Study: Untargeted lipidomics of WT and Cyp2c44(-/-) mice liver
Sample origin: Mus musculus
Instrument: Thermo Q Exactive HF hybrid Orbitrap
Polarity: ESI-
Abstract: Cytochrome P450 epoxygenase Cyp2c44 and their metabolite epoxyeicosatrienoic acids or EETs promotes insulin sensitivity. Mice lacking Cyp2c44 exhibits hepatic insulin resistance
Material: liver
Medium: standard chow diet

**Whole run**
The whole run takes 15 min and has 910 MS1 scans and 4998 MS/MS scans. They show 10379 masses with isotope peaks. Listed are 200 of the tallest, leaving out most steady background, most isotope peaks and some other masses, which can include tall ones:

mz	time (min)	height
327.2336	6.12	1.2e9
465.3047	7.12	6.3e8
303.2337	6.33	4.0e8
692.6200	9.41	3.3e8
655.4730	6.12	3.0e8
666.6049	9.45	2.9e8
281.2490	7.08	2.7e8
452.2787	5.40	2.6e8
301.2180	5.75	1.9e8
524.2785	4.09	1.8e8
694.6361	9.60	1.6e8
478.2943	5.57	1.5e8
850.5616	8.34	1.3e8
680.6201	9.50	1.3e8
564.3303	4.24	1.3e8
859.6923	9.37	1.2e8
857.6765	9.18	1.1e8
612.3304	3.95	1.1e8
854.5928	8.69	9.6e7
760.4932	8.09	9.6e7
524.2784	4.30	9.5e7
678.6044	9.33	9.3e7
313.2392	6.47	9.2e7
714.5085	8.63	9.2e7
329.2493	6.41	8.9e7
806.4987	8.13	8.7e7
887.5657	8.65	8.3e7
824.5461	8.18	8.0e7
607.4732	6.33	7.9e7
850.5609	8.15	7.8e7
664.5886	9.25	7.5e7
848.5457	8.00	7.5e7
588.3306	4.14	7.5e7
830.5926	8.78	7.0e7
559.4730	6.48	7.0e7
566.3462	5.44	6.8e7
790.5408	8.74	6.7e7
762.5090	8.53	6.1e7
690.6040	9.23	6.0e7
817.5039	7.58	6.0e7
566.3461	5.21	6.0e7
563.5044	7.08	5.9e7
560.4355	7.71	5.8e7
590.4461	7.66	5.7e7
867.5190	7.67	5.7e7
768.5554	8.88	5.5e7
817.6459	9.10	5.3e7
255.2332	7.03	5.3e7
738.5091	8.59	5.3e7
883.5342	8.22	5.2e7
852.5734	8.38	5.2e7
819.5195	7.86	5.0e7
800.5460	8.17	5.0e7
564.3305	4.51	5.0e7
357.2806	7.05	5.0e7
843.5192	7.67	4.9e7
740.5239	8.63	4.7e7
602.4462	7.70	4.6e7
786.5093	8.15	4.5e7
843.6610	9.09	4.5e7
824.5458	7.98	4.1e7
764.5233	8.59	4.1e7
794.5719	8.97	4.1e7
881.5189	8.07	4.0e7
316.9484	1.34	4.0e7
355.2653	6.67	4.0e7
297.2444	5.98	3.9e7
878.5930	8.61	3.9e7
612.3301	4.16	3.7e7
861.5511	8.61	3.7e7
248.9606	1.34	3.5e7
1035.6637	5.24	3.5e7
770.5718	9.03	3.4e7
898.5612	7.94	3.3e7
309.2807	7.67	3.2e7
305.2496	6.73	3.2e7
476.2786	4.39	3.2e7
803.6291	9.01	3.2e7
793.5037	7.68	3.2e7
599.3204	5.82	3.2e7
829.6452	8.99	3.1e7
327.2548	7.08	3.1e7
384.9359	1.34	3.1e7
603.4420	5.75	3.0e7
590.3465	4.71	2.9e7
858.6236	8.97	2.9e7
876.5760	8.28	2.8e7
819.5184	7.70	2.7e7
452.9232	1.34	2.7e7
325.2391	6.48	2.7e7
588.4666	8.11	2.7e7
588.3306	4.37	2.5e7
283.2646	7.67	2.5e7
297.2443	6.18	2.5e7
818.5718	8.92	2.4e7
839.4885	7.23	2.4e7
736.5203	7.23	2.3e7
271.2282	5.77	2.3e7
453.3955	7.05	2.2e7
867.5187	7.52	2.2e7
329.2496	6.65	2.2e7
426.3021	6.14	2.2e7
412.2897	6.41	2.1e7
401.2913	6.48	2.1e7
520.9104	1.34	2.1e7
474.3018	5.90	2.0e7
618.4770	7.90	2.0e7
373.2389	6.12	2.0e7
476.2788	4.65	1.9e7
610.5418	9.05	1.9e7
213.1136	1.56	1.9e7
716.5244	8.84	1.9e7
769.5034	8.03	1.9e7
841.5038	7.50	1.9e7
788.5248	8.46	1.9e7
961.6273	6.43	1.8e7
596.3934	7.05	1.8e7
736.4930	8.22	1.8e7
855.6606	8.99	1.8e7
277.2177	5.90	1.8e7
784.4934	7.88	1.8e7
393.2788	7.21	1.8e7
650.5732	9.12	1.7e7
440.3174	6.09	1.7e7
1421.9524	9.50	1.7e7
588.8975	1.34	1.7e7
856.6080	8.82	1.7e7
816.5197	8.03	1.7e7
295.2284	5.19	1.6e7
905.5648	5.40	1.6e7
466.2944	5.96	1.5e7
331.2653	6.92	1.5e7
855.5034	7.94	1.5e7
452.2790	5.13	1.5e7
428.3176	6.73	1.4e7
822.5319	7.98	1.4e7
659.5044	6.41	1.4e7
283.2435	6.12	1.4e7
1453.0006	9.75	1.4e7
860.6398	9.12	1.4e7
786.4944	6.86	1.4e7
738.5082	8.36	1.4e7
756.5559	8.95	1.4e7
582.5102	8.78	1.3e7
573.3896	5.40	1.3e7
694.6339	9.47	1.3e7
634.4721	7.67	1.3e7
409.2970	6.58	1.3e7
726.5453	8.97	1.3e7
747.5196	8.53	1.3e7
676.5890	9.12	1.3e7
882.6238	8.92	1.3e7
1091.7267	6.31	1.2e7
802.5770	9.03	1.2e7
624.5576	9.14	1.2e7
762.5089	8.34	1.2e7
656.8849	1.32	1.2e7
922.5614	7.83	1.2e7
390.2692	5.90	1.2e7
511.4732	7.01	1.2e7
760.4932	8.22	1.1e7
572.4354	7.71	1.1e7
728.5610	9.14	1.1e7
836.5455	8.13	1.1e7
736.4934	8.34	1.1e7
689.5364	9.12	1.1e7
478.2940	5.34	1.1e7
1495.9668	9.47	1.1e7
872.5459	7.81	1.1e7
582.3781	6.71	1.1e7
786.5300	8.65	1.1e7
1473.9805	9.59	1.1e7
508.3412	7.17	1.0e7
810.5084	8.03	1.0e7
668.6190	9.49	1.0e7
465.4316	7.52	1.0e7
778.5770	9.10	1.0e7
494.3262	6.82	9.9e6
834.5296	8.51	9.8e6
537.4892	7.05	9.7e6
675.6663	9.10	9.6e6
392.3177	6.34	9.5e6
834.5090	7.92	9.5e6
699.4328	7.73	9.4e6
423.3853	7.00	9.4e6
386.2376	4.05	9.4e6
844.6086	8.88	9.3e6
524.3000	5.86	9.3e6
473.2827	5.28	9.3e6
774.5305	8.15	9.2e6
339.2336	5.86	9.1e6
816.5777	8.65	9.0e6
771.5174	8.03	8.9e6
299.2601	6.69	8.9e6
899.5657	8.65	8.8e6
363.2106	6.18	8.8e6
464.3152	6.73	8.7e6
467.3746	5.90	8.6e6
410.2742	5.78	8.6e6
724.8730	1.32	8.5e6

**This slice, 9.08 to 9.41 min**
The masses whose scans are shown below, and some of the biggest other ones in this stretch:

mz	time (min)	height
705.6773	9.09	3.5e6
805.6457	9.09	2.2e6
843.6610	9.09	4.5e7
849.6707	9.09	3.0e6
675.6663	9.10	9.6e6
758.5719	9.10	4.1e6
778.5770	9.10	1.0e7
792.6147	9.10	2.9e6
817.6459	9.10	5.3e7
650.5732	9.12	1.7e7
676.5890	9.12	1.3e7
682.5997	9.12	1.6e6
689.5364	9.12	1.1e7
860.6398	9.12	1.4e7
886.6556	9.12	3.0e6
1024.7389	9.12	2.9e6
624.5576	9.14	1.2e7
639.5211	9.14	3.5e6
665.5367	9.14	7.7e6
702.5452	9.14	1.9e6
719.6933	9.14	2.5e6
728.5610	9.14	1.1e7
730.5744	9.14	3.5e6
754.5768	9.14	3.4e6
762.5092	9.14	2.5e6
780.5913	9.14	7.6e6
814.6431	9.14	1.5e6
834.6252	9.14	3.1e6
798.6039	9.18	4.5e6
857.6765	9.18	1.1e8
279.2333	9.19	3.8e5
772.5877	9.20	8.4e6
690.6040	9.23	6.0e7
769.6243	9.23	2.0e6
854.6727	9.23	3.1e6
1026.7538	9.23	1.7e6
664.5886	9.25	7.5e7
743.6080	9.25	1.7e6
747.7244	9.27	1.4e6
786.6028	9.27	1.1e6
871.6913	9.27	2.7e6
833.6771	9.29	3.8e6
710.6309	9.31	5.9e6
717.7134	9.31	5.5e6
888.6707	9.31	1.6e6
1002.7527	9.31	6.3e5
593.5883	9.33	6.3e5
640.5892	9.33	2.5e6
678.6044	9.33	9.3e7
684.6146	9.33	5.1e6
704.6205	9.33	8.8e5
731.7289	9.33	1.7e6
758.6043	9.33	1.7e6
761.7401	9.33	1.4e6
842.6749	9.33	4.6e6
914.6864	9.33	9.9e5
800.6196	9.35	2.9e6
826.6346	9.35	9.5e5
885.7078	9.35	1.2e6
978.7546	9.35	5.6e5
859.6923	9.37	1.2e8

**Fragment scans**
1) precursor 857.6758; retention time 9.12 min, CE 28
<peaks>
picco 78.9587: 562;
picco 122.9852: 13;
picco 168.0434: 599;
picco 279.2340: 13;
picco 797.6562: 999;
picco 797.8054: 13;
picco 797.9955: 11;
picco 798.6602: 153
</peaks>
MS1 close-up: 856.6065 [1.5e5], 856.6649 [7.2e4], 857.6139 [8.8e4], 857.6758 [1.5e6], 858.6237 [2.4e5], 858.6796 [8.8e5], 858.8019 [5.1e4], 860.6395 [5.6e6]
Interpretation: Lipid: SM 42:2;O2 (C47H93N2O6P, [M+HCOO]-).
Peak assignments:
m/z 78.9587 O3P-
m/z 168.0434 C4H11NO4P-
m/z 797.6562 C46H90N2O6P- (C2H4O2 lost)

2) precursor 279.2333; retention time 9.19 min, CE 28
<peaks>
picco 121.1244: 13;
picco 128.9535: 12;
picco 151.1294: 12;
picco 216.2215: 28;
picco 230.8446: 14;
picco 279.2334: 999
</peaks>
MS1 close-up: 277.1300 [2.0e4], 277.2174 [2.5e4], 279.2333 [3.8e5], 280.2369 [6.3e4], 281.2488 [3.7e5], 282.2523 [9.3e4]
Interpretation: Tentative composition C18H31O2-. May be an in-source fragment.

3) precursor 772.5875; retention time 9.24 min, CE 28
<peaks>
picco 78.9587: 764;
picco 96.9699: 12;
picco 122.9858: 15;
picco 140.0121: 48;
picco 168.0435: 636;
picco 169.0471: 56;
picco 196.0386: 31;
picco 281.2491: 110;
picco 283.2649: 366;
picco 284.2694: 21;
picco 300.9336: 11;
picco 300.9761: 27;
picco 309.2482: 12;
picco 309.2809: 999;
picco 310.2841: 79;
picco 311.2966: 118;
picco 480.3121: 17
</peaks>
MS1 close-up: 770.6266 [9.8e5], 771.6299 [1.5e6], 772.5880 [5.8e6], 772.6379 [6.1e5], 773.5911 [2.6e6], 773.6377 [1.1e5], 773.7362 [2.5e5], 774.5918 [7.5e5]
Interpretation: Fragments are those of a phosphatidylethanolamine. Mass fits PE 18:0_20:1, C43H84NO8P, as [M-H]-.
Peak assignments:
m/z 78.9587 O3P-
m/z 140.0121 C2H7NO4P-
m/z 168.0435 C4H11NO4P-
m/z 281.2491 C18H33O2-
m/z 283.2649 C18H35O2-
m/z 309.2809 C20H37O2-
m/z 311.2966 C20H39O2-

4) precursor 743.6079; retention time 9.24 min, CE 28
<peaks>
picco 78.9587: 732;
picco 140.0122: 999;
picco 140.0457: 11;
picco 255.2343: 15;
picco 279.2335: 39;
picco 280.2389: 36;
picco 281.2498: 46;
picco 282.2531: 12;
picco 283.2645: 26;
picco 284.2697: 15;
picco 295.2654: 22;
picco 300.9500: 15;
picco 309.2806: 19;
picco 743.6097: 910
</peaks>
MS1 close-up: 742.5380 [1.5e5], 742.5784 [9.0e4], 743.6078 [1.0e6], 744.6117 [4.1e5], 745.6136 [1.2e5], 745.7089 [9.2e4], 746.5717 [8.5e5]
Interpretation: C42H84N2O6P-; most likely C42H85N2O6P as [M-H]-. No structure assigned. (p = 0.94).
Peak assignments:
m/z 78.9587 O3P-
m/z 140.0122 C2H7NO4P-
m/z 281.2498 C18H33O2-
m/z 743.6097 C42H84N2O6P- precursor

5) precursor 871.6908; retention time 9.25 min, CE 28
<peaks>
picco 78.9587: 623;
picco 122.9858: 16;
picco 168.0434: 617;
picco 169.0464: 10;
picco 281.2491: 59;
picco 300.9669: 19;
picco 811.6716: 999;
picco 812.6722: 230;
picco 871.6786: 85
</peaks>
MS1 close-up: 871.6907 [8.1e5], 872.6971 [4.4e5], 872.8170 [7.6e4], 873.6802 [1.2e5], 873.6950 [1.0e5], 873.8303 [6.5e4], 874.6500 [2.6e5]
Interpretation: Lipid: SM 43:2;O2 (C48H95N2O6P, [M+HCOO]-).
Peak assignments:
m/z 78.9587 O3P-
m/z 168.0434 C4H11NO4P-
m/z 281.2491 C18H33O2-
m/z 811.6716 C47H92N2O6P- (C2H4O2 lost)

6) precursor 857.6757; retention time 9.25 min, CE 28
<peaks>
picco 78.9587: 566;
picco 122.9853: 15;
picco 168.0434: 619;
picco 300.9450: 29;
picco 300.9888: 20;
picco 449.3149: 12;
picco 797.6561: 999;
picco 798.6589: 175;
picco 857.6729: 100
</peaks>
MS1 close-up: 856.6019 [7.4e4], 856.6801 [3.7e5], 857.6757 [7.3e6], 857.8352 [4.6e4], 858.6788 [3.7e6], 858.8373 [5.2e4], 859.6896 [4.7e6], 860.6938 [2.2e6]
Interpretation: Lipid: SM 42:2;O2 (C47H93N2O6P, [M+HCOO]-).
Peak assignments:
m/z 78.9587 O3P-
m/z 168.0434 C4H11NO4P-
m/z 797.6561 C46H90N2O6P- (C2H4O2 lost)
m/z 857.6729 C48H94N2O8P- precursor

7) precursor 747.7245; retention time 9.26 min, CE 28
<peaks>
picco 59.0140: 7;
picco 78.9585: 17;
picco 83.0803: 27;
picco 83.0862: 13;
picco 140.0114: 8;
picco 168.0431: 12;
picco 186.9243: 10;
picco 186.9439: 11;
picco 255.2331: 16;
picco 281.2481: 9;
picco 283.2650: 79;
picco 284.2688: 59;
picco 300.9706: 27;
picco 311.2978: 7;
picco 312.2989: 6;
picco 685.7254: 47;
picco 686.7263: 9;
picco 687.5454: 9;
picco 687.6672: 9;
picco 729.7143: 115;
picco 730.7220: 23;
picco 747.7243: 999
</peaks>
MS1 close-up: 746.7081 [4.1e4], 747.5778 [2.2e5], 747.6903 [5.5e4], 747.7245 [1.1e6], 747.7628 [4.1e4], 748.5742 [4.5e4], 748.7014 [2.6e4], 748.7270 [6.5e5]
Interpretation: C49H95O4-; most likely C49H96O4 as [M-H]-. No structure assigned. (p = 0.92). Likely class: Fatty Acyls.
Peak assignments:
m/z 59.0140 C2H3O2-
m/z 83.0862 C6H11-
m/z 255.2331 C16H31O2-
m/z 281.2481 C18H33O2-
m/z 283.2650 C18H35O2-
m/z 685.7254 C48H93O- (CH2O3 lost)
m/z 687.6672 C46H87O3- (C3H8O lost)
m/z 729.7143 C49H93O3- (H2O lost)
m/z 747.7243 C49H95O4- precursor
Chance of each structure for C49H96O4 [M-H]-:
nonatetracontanedioic acid, O=C(O)CCCCCCCCCCCCCCCCCCCCCCCCCCCCCCCCCCCCCCCCCCCCCCCC(=O)O 0.18
2,2-bis(18-methylnonadecyl)nonanedioic acid, CC(C)CCCCCCCCCCCCCCCCCC(CCCCCCCCCCCCCCCCCC(C)C)(CCCCCCC(=O)O)C(=O)O 0.15
other 0.67

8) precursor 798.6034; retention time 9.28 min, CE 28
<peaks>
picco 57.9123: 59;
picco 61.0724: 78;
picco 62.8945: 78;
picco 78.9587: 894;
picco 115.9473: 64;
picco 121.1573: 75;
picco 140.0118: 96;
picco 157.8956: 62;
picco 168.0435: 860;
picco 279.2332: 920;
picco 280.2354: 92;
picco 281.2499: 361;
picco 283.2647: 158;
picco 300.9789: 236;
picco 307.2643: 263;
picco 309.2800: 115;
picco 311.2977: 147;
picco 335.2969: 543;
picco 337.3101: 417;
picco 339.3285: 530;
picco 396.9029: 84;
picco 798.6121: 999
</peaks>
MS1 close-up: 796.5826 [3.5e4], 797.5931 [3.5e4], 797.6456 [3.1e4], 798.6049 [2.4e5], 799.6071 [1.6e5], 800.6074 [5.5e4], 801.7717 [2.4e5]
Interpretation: Lipid: PE 40:2 (C45H86NO8P, [M-H]-). Sum composition; the individual chains are not resolved.
Peak assignments:
m/z 78.9587 O3P-
m/z 140.0118 C2H7NO4P-
m/z 168.0435 C4H11NO4P-
m/z 279.2332 C18H31O2-
m/z 281.2499 C18H33O2-
m/z 283.2647 C18H35O2-
m/z 307.2643 C20H35O2-
m/z 309.2800 C20H37O2-
m/z 335.2969 C22H39O2-
m/z 339.3285 C22H43O2-
m/z 798.6121 C45H85NO8P- precursor

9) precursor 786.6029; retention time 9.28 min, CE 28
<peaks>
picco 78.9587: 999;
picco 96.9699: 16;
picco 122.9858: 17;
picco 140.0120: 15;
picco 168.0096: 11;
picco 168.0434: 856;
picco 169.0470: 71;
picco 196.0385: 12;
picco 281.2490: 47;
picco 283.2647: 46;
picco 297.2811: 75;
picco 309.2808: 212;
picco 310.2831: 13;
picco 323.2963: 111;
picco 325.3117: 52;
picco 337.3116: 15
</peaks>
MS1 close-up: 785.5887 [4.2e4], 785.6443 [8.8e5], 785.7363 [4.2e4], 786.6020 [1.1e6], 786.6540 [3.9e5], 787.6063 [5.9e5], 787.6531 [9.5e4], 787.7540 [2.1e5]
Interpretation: Lipid: PE 39:1 (C44H86NO8P, [M-H]-).
Peak assignments:
m/z 78.9587 O3P-
m/z 168.0434 C4H11NO4P-
m/z 281.2490 C18H33O2-
m/z 283.2647 C18H35O2-
m/z 297.2811 C19H37O2-
m/z 309.2808 C20H37O2-
m/z 323.2963 C21H39O2-
m/z 325.3117 C21H41O2-

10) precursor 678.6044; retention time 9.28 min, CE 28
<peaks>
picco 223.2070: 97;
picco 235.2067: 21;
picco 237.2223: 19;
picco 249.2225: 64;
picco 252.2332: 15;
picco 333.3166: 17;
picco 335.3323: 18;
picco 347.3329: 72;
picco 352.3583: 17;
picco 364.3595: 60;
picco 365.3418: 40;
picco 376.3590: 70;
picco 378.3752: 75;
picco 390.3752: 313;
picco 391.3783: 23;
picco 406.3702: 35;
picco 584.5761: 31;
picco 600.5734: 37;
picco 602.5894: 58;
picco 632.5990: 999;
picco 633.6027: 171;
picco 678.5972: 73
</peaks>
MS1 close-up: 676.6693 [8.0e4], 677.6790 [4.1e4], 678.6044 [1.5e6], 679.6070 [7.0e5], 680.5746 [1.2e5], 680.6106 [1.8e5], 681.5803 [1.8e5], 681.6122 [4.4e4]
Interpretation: Composition C42H80NO5-; not identified further. (p = 1.00).
Peak assignments:
m/z 223.2070 C15H27O-
m/z 249.2225 C17H29O-
m/z 347.3329 C24H43O-
m/z 364.3595 C24H46NO-
m/z 376.3590 C25H46NO-
m/z 378.3752 C25H48NO-
m/z 390.3752 C26H48NO-
m/z 602.5894 C40H76NO2- (C2H4O3 lost)
m/z 632.5990 C41H78NO3- (CH2O2 lost)
m/z 678.5972 C42H80NO5- precursor

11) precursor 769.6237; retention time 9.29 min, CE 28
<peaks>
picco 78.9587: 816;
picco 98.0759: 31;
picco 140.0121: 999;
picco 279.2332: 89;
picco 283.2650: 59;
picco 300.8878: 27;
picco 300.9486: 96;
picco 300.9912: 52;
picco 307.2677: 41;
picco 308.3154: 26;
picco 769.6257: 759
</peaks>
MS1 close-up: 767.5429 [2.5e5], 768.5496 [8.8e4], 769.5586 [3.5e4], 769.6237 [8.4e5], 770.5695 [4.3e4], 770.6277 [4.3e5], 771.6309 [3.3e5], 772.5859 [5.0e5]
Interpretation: Likely the lipid PE-Cer 42:2;O2 (C44H87N2O6P, [M-H]-). (p = 0.83).
Peak assignments:
m/z 78.9587 O3P-
m/z 140.0121 C2H7NO4P-
m/z 279.2332 C18H31O2-
m/z 283.2650 C18H35O2-
m/z 769.6257 C44H86N2O6P- precursor

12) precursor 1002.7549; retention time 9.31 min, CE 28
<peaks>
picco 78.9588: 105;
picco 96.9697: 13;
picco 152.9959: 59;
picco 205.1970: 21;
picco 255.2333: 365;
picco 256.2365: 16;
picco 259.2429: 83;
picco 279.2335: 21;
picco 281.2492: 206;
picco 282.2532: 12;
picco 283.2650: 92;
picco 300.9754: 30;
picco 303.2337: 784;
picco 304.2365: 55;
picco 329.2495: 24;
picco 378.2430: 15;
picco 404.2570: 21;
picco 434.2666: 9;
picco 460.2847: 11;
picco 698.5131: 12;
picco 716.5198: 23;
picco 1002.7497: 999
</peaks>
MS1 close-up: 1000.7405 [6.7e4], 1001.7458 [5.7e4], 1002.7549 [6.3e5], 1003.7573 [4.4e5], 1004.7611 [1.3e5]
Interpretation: Tentatively CCC=CCC=CCC=CCC=CCCCCCCC(=O)OC(COC(=O)CCCCCCCCCC=CCCCCCC)COP(=O)(O)OCCNC(=O)CCCCCCCCCCCCCCC or a related isomer (C59H106NO9P, [M-H]-). (p = 0.52).
Peak assignments:
m/z 78.9588 O3P-
m/z 152.9959 C3H6O5P-
m/z 255.2333 C16H31O2-
m/z 259.2429 C19H31-
m/z 281.2492 C18H33O2-
m/z 283.2650 C18H35O2-
m/z 303.2337 C20H31O2-
m/z 1002.7497 C59H105NO9P- precursor
Chance of each structure for C59H106NO9P [M-H]-:
CCC=CCC=CCC=CCC=CCCCCCCC(=O)OC(COC(=O)CCCCCCCCCC=CCCCCCC)COP(=O)(O)OCCNC(=O)CCCCCCCCCCCCCCC 0.08
CCC=CCC=CCC=CCC=CCCCCCCC(=O)OCC(COP(=O)(O)OCCNC(=O)CCCCCCCCCCCCCCC)OC(=O)CCCCCCCC=CCCCCCCCC 0.06
CCCCCC=CCC=CCC=CCC=CCCCC(=O)OC(COC(=O)CCCCCCCCCCCCCCC)COP(=O)(O)OCCNC(=O)CCCCCCCC=CCCCCCCCC 0.05
other 0.81

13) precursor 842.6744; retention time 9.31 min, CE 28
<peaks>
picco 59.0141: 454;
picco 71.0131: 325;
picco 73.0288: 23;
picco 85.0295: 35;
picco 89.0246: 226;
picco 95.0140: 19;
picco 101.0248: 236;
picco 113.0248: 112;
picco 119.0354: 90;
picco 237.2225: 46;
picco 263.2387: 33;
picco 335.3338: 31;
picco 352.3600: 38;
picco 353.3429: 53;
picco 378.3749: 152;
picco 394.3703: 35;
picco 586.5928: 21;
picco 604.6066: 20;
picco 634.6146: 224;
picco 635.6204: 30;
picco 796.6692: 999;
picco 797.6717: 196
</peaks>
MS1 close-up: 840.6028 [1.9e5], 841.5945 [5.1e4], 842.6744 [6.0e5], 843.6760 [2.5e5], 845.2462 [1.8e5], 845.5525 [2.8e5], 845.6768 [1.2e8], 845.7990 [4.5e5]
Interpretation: Composition C48H92NO10-; not identified further. (p = 1.00).
Peak assignments:
m/z 59.0141 C2H3O2-
m/z 71.0131 C3H3O2-
m/z 89.0246 C3H5O3-
m/z 101.0248 C4H5O3-
m/z 113.0248 C5H5O3-
m/z 119.0354 C4H7O4-
m/z 237.2225 C16H29O-
m/z 353.3429 C23H45O2-
m/z 378.3749 C25H48NO-
m/z 634.6146 C41H80NO3-
m/z 796.6692 C47H90NO8- (CH2O2 lost)

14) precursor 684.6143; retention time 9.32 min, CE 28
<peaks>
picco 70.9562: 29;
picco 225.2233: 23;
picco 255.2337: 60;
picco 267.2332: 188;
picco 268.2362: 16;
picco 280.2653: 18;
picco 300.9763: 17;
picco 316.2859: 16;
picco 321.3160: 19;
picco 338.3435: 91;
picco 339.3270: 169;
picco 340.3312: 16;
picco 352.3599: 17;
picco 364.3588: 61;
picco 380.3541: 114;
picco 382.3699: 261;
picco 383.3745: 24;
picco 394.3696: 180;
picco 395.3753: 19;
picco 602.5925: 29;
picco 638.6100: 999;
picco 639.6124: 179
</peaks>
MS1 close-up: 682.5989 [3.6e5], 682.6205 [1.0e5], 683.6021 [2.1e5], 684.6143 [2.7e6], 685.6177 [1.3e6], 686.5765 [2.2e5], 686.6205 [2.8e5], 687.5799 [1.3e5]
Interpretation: Composition C41H82NO6-; not identified further. (p = 1.00).
Peak assignments:
m/z 255.2337 C16H31O2-
m/z 267.2332 C17H31O2-
m/z 338.3435 C22H44NO-
m/z 339.3270 C22H43O2-
m/z 364.3588 C24H46NO-
m/z 380.3541 C24H46NO2-
m/z 382.3699 C24H48NO2-
m/z 394.3696 C25H48NO2-
m/z 638.6100 C40H80NO4- (CH2O2 lost)

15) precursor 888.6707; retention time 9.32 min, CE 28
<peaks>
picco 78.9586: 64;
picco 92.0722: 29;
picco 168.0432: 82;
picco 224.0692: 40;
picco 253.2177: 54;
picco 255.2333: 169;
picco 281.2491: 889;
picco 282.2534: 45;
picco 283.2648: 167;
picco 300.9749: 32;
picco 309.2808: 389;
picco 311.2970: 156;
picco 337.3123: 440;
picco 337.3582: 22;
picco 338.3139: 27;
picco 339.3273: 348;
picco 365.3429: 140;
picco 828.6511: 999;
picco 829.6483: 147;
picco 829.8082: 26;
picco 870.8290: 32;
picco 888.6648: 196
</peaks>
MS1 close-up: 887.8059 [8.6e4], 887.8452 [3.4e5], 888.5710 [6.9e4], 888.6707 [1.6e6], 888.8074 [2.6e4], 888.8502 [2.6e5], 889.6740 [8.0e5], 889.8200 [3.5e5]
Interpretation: phosphatidylcholine; PC 40:1; C48H94NO8P; [M+HCOO]-.
Peak assignments:
m/z 78.9586 O3P-
m/z 168.0432 C4H11NO4P-
m/z 253.2177 C16H29O2-
m/z 255.2333 C16H31O2-
m/z 281.2491 C18H33O2-
m/z 283.2648 C18H35O2-
m/z 309.2808 C20H37O2-
m/z 311.2970 C20H39O2-
m/z 337.3123 C22H41O2-
m/z 339.3273 C22H43O2-
m/z 365.3429 C24H45O2-
m/z 828.6511 C47H91NO8P- (C2H4O2 lost)
m/z 888.6648 C49H95NO10P- precursor

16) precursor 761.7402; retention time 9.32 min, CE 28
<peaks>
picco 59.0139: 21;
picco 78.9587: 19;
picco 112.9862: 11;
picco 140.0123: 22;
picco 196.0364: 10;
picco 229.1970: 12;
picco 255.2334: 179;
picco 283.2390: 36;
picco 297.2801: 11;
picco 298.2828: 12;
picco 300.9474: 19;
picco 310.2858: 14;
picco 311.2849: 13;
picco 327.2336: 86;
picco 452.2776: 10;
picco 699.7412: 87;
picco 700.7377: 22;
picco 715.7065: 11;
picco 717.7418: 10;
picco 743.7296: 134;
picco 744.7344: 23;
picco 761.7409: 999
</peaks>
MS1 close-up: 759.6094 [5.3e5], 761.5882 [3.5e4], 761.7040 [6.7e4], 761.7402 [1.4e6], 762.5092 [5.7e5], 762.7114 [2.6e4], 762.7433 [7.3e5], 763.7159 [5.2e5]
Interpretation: C50H97O4-; most likely C50H98O4 as [M-H]-. No structure assigned. (p = 0.95).
Peak assignments:
m/z 59.0139 C2H3O2-
m/z 229.1970 C17H25-
m/z 255.2334 C16H31O2-
m/z 297.2801 C19H37O2-
m/z 699.7412 C49H95O- (CH2O3 lost)
m/z 743.7296 C50H95O3- (H2O lost)
m/z 761.7409 C50H97O4- precursor

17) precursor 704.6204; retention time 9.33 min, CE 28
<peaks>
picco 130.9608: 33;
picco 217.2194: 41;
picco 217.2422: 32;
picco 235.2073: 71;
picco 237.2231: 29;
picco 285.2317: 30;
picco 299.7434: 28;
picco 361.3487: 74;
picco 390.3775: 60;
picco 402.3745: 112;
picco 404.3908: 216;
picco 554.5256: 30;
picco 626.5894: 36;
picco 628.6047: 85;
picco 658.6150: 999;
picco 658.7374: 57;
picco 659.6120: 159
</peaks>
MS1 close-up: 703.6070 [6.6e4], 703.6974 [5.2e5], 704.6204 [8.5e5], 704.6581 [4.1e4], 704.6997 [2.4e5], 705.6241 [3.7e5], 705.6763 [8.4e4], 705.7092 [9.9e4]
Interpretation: Composition C44H82NO5-; not identified further. (p = 1.00). Likely class: Sphingolipids.
Peak assignments:
m/z 235.2073 C16H27O-
m/z 361.3487 C25H45O-
m/z 402.3745 C27H48NO-
m/z 404.3908 C27H50NO-
m/z 628.6047 C42H78NO2- (C2H4O3 lost)
m/z 658.6150 C43H80NO3- (CH2O2 lost)

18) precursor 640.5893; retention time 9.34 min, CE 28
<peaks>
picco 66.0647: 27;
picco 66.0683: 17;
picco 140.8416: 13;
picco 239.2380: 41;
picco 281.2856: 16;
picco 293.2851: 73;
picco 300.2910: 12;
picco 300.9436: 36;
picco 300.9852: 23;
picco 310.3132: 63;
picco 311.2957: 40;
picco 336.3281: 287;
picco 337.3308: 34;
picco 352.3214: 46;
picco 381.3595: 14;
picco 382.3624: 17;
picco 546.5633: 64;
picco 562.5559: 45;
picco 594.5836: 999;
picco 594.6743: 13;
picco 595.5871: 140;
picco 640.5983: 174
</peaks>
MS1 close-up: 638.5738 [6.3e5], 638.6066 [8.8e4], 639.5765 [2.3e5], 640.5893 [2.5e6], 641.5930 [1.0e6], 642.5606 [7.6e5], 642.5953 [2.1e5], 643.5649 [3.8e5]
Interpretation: Composition C39H78NO5-; not identified further. (p = 1.00).
Peak assignments:
m/z 239.2380 C16H31O-
m/z 293.2851 C20H37O-
m/z 310.3132 C20H40NO-
m/z 336.3281 C22H42NO-
m/z 352.3214 C22H42NO2-
m/z 546.5633 C37H72NO- (C2H6O4 lost)
m/z 562.5559 C37H72NO2- (C2H6O3 lost)
m/z 594.5836 C38H76NO3- (CH2O2 lost)

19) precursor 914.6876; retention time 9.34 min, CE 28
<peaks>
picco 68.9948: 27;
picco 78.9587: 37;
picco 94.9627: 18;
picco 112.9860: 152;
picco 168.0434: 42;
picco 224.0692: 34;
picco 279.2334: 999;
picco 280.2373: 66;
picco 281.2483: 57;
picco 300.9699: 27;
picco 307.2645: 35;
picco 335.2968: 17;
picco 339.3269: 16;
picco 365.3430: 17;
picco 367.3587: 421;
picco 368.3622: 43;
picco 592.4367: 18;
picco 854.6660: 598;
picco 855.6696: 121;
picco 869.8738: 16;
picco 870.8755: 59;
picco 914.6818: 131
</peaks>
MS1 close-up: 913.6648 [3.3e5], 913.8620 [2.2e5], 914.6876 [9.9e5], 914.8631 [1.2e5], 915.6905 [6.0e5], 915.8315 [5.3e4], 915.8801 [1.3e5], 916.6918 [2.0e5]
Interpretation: Lipid: PC 18:2_24:0 (C50H96NO8P, [M+HCOO]-).
Peak assignments:
m/z 168.0434 C4H11NO4P-
m/z 279.2334 C18H31O2-
m/z 281.2483 C18H33O2-
m/z 367.3587 C24H47O2-
m/z 854.6660 C49H93NO8P- (C2H4O2 lost)
m/z 914.6818 C51H97NO10P- precursor

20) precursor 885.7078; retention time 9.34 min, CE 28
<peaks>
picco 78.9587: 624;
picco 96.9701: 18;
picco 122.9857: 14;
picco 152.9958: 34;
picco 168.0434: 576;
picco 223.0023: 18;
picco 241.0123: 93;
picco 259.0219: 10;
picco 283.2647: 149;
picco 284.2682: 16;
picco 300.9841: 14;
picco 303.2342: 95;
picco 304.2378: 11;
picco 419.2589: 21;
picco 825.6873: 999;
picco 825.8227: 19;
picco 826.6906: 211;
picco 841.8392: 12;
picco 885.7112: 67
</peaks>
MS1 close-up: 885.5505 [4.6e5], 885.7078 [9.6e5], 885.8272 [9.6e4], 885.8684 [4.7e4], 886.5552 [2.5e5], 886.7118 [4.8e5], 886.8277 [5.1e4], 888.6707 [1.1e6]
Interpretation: Lipid: SM 44:2;O2 (C49H97N2O6P, [M+HCOO]-).
Peak assignments:
m/z 78.9587 O3P-
m/z 168.0434 C4H11NO4P-
m/z 241.0123 C6H10O8P-
m/z 283.2647 C18H35O2-
m/z 303.2342 C20H31O2-
m/z 825.6873 C48H94N2O6P- (C2H4O2 lost)
m/z 885.7112 C50H98N2O8P- precursor

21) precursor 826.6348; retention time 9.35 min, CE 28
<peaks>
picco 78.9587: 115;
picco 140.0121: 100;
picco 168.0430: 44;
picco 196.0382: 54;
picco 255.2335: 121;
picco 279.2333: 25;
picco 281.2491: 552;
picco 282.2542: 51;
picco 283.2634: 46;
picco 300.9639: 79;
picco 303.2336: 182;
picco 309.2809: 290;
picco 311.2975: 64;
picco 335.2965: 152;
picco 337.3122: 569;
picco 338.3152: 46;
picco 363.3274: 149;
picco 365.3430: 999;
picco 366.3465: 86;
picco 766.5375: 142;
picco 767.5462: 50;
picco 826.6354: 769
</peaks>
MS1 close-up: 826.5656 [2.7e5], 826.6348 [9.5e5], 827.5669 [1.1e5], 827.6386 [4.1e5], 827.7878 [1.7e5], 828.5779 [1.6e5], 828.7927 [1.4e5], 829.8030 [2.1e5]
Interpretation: phosphatidylethanolamine; PE 42:2; C47H90NO8P; [M-H]-.
Peak assignments:
m/z 78.9587 O3P-
m/z 140.0121 C2H7NO4P-
m/z 168.0430 C4H11NO4P-
m/z 196.0382 C5H11NO5P-
m/z 255.2335 C16H31O2-
m/z 281.2491 C18H33O2-
m/z 303.2336 C20H31O2-
m/z 309.2809 C20H37O2-
m/z 335.2965 C22H39O2-
m/z 337.3122 C22H41O2-
m/z 363.3274 C24H43O2-
m/z 365.3430 C24H45O2-
m/z 826.6354 C47H89NO8P- precursor

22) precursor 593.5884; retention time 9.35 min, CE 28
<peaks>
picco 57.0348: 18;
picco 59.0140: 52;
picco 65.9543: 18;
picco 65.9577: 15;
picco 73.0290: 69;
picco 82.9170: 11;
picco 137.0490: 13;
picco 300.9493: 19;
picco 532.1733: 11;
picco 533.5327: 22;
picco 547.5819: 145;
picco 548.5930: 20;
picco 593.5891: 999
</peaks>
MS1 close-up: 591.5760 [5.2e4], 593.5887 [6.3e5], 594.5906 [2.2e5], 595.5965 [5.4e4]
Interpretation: Composition C39H77O3-; not identified further. (p = 0.93).
Peak assignments:
m/z 57.0348 C3H5O-
m/z 59.0140 C2H3O2-
m/z 73.0290 C3H5O2-
m/z 533.5327 C36H69O2- (C3H8O lost)
m/z 547.5819 C38H75O- (CH2O2 lost)
m/z 593.5891 C39H77O3- precursor

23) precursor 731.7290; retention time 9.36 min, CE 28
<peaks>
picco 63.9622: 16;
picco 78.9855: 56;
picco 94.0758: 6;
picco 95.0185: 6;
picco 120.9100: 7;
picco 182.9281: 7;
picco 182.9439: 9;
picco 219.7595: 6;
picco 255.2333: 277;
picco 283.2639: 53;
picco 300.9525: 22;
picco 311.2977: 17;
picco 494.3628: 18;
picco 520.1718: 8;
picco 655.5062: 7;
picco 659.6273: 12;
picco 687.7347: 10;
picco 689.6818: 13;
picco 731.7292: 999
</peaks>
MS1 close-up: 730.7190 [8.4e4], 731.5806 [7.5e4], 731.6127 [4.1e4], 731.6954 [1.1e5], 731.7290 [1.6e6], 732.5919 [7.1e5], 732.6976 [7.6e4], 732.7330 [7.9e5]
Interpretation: Ranked ion formulas (unconfirmed): C49H95O3- 0.59. The first would be C49H96O3 as [M-H]-. If C49H95O3-: fragments: 689.6818 C46H89O3-, 283.2639 C18H35O2-, 255.2333 C16H31O2-. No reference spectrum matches.

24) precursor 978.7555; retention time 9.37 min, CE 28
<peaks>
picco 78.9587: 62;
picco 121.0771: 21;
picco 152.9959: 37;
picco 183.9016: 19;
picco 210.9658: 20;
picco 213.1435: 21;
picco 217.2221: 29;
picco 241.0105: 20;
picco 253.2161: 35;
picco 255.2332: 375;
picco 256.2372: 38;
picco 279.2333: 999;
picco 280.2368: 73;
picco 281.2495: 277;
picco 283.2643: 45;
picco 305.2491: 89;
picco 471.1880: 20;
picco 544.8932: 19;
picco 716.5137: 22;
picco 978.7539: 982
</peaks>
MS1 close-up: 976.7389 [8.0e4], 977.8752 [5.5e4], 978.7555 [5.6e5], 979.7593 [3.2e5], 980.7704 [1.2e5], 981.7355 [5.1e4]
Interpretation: C57H105NO9P-; most likely C57H106NO9P as [M-H]-. No structure assigned. (p = 0.96). Likely class: Glycerophospholipids.
Peak assignments:
m/z 78.9587 O3P-
m/z 255.2332 C16H31O2-
m/z 279.2333 C18H31O2-
m/z 281.2495 C18H33O2-
m/z 283.2643 C18H35O2-
m/z 305.2491 C20H33O2-
m/z 978.7539 C57H105NO9P- precursor
Chance of each structure for C57H106NO9P [M-H]-:
CCCCCC=CCC=CCCCCCCCC(=O)OC(COC(=O)CCCCCCCCCCCCCCC)COP(=O)(O)OCCNC(=O)CCCCCCCCCC=CCCCCCC 0.19
other 0.81

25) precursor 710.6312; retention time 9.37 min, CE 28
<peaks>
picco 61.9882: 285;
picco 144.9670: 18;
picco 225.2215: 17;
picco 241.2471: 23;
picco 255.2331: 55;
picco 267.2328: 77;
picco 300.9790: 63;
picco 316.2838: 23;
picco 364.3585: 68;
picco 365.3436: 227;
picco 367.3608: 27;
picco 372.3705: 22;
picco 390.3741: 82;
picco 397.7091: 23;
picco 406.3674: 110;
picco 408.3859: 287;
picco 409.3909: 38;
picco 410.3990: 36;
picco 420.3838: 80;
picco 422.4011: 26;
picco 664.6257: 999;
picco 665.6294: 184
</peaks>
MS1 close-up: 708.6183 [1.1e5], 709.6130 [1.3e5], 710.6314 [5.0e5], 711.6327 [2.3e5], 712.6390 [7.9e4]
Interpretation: Composition C43H84NO6-; not identified further. (p = 1.00). Likely class: Sphingolipids.
Peak assignments:
m/z 255.2331 C16H31O2-
m/z 267.2328 C17H31O2-
m/z 364.3585 C24H46NO-
m/z 365.3436 C24H45O2-
m/z 390.3741 C26H48NO-
m/z 408.3859 C26H50NO2-
m/z 420.3838 C27H50NO2-
m/z 664.6257 C42H82NO4- (CH2O2 lost)

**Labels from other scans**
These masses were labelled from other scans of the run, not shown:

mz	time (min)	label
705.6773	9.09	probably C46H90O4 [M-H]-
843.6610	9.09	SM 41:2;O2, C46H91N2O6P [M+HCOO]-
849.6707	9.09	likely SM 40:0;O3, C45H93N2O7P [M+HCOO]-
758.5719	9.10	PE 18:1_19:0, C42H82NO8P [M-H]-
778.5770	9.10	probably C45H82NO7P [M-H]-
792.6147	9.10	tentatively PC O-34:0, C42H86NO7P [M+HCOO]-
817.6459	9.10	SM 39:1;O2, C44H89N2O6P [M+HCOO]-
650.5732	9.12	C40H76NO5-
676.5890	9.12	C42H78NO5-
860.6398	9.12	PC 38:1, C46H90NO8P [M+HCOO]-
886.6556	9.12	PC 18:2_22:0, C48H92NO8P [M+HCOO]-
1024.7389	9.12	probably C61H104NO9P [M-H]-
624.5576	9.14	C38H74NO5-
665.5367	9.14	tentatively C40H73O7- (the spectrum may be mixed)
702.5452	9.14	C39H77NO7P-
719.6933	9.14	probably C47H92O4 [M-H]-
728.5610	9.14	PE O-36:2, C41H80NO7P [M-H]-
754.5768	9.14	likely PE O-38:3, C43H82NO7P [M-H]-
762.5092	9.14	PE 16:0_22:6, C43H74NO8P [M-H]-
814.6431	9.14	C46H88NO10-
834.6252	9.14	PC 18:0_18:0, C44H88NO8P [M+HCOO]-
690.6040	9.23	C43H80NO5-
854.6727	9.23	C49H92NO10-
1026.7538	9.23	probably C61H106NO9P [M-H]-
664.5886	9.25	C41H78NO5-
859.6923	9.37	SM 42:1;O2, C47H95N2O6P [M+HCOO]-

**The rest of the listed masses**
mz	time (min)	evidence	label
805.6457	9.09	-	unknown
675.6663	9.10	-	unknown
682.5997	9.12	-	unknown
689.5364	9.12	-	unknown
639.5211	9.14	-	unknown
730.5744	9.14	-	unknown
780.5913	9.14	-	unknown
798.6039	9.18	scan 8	PE 40:2, C45H86NO8P [M-H]-
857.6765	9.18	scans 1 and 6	SM 42:2;O2, C47H93N2O6P [M+HCOO]-
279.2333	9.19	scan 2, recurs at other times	tentatively C18H31O2- (perhaps background, or a peak's tail)
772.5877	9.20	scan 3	PE 18:0_20:1, C43H84NO8P [M-H]-
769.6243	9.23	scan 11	likely PE-Cer 42:2;O2, C44H87N2O6P [M-H]-
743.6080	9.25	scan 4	probably C42H85N2O6P [M-H]-
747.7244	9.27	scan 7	probably C49H96O4 [M-H]-
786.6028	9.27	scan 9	PE 39:1, C44H86NO8P [M-H]-
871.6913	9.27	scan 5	SM 43:2;O2, C48H95N2O6P [M+HCOO]-
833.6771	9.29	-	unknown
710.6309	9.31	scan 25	C43H84NO6-
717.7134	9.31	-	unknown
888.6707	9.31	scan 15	PC 40:1, C48H94NO8P [M+HCOO]-
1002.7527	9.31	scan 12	tentatively CCC=CCC=CCC=CCC=CCCCCCCC(=O)OC(COC(=O)CCCCCCCCCC=CCCCCCC)COP(=O)(O)OCCNC(=O)CCCCCCCCCCCCCCC or an isomer, C59H106NO9P [M-H]-
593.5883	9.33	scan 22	C39H77O3-
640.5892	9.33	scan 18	C39H78NO5-
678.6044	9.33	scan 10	C42H80NO5-
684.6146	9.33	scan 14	C41H82NO6-
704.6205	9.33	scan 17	C44H82NO5-
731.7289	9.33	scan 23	unknown
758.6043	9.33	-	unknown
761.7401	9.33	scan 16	probably C50H98O4 [M-H]-
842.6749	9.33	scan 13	C48H92NO10-
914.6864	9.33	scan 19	PC 18:2_24:0, C50H96NO8P [M+HCOO]-
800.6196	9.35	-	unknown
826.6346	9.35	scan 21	PE 42:2, C47H90NO8P [M-H]-
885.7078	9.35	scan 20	SM 44:2;O2, C49H97N2O6P [M+HCOO]-
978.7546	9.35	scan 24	probably C57H106NO9P [M-H]-